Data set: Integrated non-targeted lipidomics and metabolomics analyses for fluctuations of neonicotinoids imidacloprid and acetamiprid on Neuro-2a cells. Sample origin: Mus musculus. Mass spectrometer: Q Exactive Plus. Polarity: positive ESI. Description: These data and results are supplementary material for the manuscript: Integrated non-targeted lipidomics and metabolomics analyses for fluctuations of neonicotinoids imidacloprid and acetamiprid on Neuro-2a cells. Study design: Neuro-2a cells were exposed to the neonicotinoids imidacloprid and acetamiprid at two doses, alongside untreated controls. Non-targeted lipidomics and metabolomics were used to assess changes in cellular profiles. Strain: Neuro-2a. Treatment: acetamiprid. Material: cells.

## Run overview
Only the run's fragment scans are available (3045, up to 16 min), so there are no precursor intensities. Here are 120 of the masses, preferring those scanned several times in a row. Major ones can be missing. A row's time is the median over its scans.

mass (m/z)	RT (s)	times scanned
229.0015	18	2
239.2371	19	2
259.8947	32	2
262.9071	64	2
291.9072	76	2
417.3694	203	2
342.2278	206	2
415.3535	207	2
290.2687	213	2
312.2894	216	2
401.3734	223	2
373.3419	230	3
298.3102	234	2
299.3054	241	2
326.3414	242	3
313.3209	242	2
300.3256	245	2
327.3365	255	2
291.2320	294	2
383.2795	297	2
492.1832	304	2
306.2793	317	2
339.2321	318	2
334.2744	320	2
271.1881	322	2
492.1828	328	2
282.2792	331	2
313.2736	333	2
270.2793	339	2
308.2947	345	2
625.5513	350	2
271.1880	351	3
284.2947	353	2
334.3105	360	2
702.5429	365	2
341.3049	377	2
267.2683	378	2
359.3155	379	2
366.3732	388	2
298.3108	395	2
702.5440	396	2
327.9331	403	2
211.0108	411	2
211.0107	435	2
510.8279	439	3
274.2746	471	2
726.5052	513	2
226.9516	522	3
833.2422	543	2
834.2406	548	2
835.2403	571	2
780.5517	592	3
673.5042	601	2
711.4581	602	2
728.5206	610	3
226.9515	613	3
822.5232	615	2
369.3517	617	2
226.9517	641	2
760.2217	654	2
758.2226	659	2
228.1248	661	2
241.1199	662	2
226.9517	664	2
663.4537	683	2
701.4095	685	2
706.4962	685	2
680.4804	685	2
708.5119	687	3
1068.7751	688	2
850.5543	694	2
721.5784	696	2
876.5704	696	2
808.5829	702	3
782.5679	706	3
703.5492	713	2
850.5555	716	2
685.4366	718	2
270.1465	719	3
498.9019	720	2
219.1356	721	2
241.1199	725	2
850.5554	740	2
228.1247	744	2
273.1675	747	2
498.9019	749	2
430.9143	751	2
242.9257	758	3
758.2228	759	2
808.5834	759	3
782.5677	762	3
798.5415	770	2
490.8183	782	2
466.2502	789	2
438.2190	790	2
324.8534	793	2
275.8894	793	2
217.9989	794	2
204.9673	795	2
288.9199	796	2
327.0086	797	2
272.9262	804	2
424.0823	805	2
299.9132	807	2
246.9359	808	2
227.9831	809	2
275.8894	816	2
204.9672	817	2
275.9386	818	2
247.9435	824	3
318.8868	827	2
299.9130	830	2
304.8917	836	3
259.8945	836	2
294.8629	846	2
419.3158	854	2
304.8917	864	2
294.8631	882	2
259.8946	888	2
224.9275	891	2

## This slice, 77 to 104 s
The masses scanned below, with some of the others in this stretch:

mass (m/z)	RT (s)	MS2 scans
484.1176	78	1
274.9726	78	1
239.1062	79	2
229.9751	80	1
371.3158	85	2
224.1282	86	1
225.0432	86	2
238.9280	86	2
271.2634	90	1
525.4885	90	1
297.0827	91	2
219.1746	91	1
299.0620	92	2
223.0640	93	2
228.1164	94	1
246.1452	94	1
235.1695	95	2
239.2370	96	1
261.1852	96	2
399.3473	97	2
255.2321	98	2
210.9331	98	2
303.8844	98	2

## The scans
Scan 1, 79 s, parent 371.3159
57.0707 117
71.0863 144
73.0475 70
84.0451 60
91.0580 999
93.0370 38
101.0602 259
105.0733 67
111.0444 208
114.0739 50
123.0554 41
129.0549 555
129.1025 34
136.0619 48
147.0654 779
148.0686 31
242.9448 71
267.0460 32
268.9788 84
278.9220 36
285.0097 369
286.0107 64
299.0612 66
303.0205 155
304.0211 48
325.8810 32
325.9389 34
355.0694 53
Ion formula C22H43O4+; adduct and structure open. Estimated probability 1.00. Likely class: Fatty Acyls.
Annotated peaks:
57.0707: C4H9+
71.0863: C5H11+
101.0602: C5H9O2+
111.0444: C6H7O2+
129.0549: C6H9O3+
147.0654: C6H11O4+

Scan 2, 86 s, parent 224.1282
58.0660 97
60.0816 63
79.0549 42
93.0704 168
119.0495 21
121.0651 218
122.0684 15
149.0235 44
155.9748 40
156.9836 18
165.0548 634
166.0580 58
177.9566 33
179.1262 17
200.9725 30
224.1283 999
Ion formula C12H18NO3+; adduct and structure open. Estimated probability 1.00.
Annotated peaks:
58.0660: C3H8N+
60.0816: C3H10N+
79.0549: C6H7+
93.0704: C7H9+
121.0651: C8H9O+
165.0548: C9H9O3+ (loss of C3H9N)
224.1283: C12H18NO3+ (precursor)

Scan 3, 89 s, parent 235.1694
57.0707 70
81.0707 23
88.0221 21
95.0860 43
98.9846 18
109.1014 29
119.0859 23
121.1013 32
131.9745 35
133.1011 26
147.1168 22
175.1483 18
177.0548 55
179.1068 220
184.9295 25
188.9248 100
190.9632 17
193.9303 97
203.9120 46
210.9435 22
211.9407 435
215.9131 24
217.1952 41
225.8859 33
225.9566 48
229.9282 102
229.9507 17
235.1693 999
C15H23O2+; most likely C15H22O2 as [M+H]+. No structure assigned.

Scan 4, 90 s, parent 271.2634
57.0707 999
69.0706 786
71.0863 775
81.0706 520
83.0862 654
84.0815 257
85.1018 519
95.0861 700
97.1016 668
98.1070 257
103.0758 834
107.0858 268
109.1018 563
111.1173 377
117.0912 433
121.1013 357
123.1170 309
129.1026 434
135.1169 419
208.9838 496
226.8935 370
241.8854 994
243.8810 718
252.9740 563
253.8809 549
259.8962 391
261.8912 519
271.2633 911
Low-mass fragments fit 117.0912 C6H13O2+, 111.1173 C8H15+, 103.0758 C5H11O2+, 97.1016 C7H13+, 85.1018 C6H13+, 83.0862 C6H11+, 71.0863 C5H11+, 69.0706 C5H9+, 57.0707 C4H9+.

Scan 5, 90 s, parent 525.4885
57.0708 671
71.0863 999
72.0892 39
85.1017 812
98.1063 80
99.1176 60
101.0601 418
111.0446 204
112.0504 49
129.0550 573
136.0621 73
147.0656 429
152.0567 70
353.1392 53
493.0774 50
Tentative composition C33H65O4+. Estimated probability 0.79. Likely class: Fatty Acyls.
Annotated peaks:
57.0708: C4H9+
71.0863: C5H11+
85.1017: C6H13+
99.1176: C7H15+
101.0601: C5H9O2+
111.0446: C6H7O2+
129.0550: C6H9O3+
147.0656: C6H11O4+

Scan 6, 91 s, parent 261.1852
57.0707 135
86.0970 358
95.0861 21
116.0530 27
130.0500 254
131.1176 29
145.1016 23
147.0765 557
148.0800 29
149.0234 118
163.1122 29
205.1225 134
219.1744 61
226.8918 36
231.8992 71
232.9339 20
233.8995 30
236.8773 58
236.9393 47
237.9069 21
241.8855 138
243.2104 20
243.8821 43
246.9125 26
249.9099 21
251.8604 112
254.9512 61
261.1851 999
Neutral losses: C2H2O to 219.1744, C4H8 to 205.1225. Low-mass fragments fit 163.1122 C11H15O+, 86.0970 C5H12N+, 57.0707 C4H9+.

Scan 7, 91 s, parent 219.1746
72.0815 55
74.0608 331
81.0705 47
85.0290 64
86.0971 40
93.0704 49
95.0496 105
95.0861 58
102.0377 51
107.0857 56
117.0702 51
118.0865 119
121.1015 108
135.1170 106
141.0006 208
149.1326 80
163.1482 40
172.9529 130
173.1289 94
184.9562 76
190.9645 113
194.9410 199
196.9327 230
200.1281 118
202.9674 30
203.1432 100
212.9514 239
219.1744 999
Low-mass fragments fit 163.1482 C12H19+, 149.1326 C11H17+, 135.1170 C10H15+, 121.1015 C9H13+, 117.0702 C9H9+, 107.0857 C8H11+, 95.0861 C7H11+, 95.0496 C6H7O+, 93.0704 C7H9+, 81.0705 C6H9+.

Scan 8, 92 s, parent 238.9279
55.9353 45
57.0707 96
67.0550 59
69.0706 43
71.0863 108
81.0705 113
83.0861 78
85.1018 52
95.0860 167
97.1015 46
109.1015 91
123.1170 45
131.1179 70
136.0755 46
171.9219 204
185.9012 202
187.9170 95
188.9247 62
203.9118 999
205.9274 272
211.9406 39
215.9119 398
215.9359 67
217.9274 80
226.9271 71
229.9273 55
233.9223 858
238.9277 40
Not annotated.

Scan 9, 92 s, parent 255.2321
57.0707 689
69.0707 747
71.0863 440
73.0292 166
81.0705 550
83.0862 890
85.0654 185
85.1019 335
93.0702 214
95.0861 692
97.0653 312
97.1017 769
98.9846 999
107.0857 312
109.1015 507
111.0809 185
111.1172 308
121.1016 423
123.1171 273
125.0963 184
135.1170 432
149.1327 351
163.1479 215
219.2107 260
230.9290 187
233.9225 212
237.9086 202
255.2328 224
Ion formula C16H31O2+; adduct and structure open. May be an in-source fragment. Estimated probability 1.00.
Annotated peaks:
57.0707: C4H9+
69.0707: C5H9+
71.0863: C5H11+
73.0292: C3H5O2+
81.0705: C6H9+
83.0862: C6H11+
85.0654: C5H9O+
85.1019: C6H13+
93.0702: C7H9+
95.0861: C7H11+
97.0653: C6H9O+
97.1017: C7H13+
107.0857: C8H11+
109.1015: C8H13+
111.0809: C7H11O+
111.1172: C8H15+
121.1016: C9H13+
123.1171: C9H15+
125.0963: C8H13O+
135.1170: C10H15+
219.2107: C16H27+ (loss of 2 H2O)
255.2328: C16H31O2+ (precursor)

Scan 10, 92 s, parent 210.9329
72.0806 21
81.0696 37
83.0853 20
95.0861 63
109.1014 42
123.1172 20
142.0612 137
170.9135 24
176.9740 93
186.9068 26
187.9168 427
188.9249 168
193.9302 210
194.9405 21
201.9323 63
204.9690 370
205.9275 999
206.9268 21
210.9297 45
Reads as inorganic or metal-containing ion. Estimated probability 0.80.

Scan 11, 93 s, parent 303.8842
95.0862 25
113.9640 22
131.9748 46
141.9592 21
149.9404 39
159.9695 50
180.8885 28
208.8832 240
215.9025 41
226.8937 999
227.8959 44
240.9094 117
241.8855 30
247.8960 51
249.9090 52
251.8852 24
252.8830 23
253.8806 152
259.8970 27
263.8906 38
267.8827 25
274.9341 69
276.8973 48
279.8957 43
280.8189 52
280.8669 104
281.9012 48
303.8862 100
Reads as inorganic or metal-containing ion. Estimated probability 0.80.

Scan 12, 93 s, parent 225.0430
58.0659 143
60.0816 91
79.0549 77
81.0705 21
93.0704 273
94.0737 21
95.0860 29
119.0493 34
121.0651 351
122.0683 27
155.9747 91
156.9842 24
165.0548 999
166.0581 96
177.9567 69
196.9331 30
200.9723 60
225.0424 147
Low-mass fragments fit 121.0651 C8H9O+, 93.0704 C7H9+, 79.0549 C6H7+.

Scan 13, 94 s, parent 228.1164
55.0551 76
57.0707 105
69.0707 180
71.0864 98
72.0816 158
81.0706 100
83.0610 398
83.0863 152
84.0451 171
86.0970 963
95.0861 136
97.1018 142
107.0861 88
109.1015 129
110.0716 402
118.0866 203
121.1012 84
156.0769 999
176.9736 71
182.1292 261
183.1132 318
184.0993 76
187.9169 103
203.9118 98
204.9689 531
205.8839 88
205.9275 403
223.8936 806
Low-mass fragments fit 121.1012 C9H13+, 110.0716 C5H8N3+, 109.1015 C8H13+, 107.0861 C8H11+, 97.1018 C7H13+, 95.0861 C7H11+, 86.0970 C5H12N+, 84.0451 C4H6NO+, 83.0863 C6H11+, 83.0610 C4H7N2+, 81.0706 C6H9+, 72.0816 C4H10N+, 71.0864 C5H11+, 69.0707 C5H9+, 57.0707 C4H9+.

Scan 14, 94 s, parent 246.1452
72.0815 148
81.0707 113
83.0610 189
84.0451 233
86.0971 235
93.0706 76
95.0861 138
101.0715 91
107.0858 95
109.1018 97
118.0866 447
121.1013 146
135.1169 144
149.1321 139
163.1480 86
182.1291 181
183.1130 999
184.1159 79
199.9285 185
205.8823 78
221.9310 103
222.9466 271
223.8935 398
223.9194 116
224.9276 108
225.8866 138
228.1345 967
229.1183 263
Ion formula C10H20N3O4+; adduct and structure open. Estimated probability 0.97. Likely class: Carboxylic acids and derivatives.
Annotated peaks:
72.0815: C4H10N+
81.0707: C6H9+
83.0610: C4H7N2+
84.0451: C4H6NO+
86.0971: C5H12N+
93.0706: C7H9+
95.0861: C7H11+
101.0715: C4H9N2O+
107.0858: C8H11+
109.1018: C8H13+
118.0866: C5H12NO2+
121.1013: C9H13+
182.1291: C9H16N3O+ (loss of CH2O2 + H2O)
183.1130: C9H15N2O2+ (loss of CH5NO2)
228.1345: C10H18N3O3+ (loss of H2O)
229.1183: C10H17N2O4+ (loss of NH3)

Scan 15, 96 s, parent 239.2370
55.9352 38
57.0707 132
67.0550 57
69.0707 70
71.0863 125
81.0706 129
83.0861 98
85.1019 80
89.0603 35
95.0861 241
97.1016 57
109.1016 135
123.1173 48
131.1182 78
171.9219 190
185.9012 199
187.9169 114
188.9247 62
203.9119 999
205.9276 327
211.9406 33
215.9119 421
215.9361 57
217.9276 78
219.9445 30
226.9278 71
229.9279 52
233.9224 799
Tentative composition C16H31O+. Some main peaks are unassigned, so the spectrum may be mixed.

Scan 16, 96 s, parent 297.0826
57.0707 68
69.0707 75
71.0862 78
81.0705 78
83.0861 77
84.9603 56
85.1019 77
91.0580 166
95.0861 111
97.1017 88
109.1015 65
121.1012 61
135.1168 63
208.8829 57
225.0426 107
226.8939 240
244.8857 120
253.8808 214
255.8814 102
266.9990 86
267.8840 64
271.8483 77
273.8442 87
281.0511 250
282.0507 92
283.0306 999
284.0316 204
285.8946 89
Low-mass fragments fit 95.0861 C7H11+, 85.1019 C6H13+, 83.0861 C6H11+, 81.0705 C6H9+, 71.0862 C5H11+, 69.0707 C5H9+, 57.0707 C4H9+.

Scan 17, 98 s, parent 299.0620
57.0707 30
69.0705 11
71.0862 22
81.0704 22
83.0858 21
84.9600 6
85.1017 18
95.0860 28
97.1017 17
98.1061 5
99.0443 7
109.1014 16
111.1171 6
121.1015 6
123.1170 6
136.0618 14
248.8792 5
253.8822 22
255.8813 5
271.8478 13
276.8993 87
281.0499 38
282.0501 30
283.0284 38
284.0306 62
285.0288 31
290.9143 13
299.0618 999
Low-mass fragments fit 99.0443 C5H7O2+, 97.1017 C7H13+, 95.0860 C7H11+, 85.1017 C6H13+, 83.0858 C6H11+, 81.0704 C6H9+, 71.0862 C5H11+, 69.0705 C5H9+, 57.0707 C4H9+.

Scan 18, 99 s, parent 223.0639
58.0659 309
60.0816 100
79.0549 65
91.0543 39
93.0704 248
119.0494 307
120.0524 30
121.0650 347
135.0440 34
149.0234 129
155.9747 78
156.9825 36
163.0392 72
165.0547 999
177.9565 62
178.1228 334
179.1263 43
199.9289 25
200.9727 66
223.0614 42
Low-mass fragments fit 121.0650 C8H9O+, 93.0704 C7H9+, 79.0549 C6H7+, 58.0659 C3H8N+.

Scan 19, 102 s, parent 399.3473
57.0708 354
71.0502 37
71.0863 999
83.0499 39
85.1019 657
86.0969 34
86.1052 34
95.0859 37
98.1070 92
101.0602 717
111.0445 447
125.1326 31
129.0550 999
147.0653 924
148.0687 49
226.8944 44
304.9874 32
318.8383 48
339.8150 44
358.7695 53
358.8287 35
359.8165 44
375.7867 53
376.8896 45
C24H47O4+; most likely C24H46O4 as [M+H]+. No structure assigned. Estimated probability 0.98. Likely class: Fatty Acyls.
Chance of each structure for C24H46O4 [M+H]+:
0.16 bis(7-methyloctyl) hexanedioate, CC(C)CCCCCCOC(=O)CCCCC(=O)OCCCCCCC(C)C
0.03 dinonyl hexanedioate, CCCCCCCCCOC(=O)CCCCC(=O)OCCCCCCCCC
0.81 none of these
Annotated peaks:
57.0708: C4H9+
71.0863: C5H11+
85.1019: C6H13+
101.0602: C5H9O2+
111.0445: C6H7O2+
129.0550: C6H9O3+
147.0653: C6H11O4+

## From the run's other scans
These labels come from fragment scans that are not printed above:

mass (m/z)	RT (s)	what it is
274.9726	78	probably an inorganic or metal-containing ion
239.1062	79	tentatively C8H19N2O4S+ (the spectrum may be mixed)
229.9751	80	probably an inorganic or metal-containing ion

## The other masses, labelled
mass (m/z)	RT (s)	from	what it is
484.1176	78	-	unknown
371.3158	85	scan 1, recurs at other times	C22H43O4+ (perhaps background, or a peak's tail)
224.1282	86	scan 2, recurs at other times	C12H18NO3+ (perhaps background, or a peak's tail)
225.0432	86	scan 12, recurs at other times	unknown (perhaps background, or a peak's tail)
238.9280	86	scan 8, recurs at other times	unknown (perhaps background, or a peak's tail)
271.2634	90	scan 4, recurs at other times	unknown (perhaps background, or a peak's tail)
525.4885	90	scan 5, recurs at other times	tentatively C33H65O4+ (perhaps background, or a peak's tail)
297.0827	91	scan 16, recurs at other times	unknown (perhaps background, or a peak's tail)
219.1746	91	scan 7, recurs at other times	unknown (perhaps background, or a peak's tail)
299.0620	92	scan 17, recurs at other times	unknown (perhaps background, or a peak's tail)
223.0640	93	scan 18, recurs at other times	unknown (perhaps background, or a peak's tail)
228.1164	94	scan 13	unknown
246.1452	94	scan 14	C10H20N3O4+
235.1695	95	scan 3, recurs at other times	probably C15H22O2 [M+H]+ (perhaps background, or a peak's tail)
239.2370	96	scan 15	tentatively C16H31O+ (the spectrum may be mixed)
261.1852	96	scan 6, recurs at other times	unknown (perhaps background, or a peak's tail)
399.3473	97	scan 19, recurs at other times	probably C24H46O4 [M+H]+ (perhaps background, or a peak's tail)
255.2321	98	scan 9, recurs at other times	C16H31O2+ (perhaps background, or a peak's tail)
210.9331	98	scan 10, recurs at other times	probably an inorganic or metal-containing ion (perhaps background, or a peak's tail)
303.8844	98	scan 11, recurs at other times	probably an inorganic or metal-containing ion (perhaps background, or a peak's tail)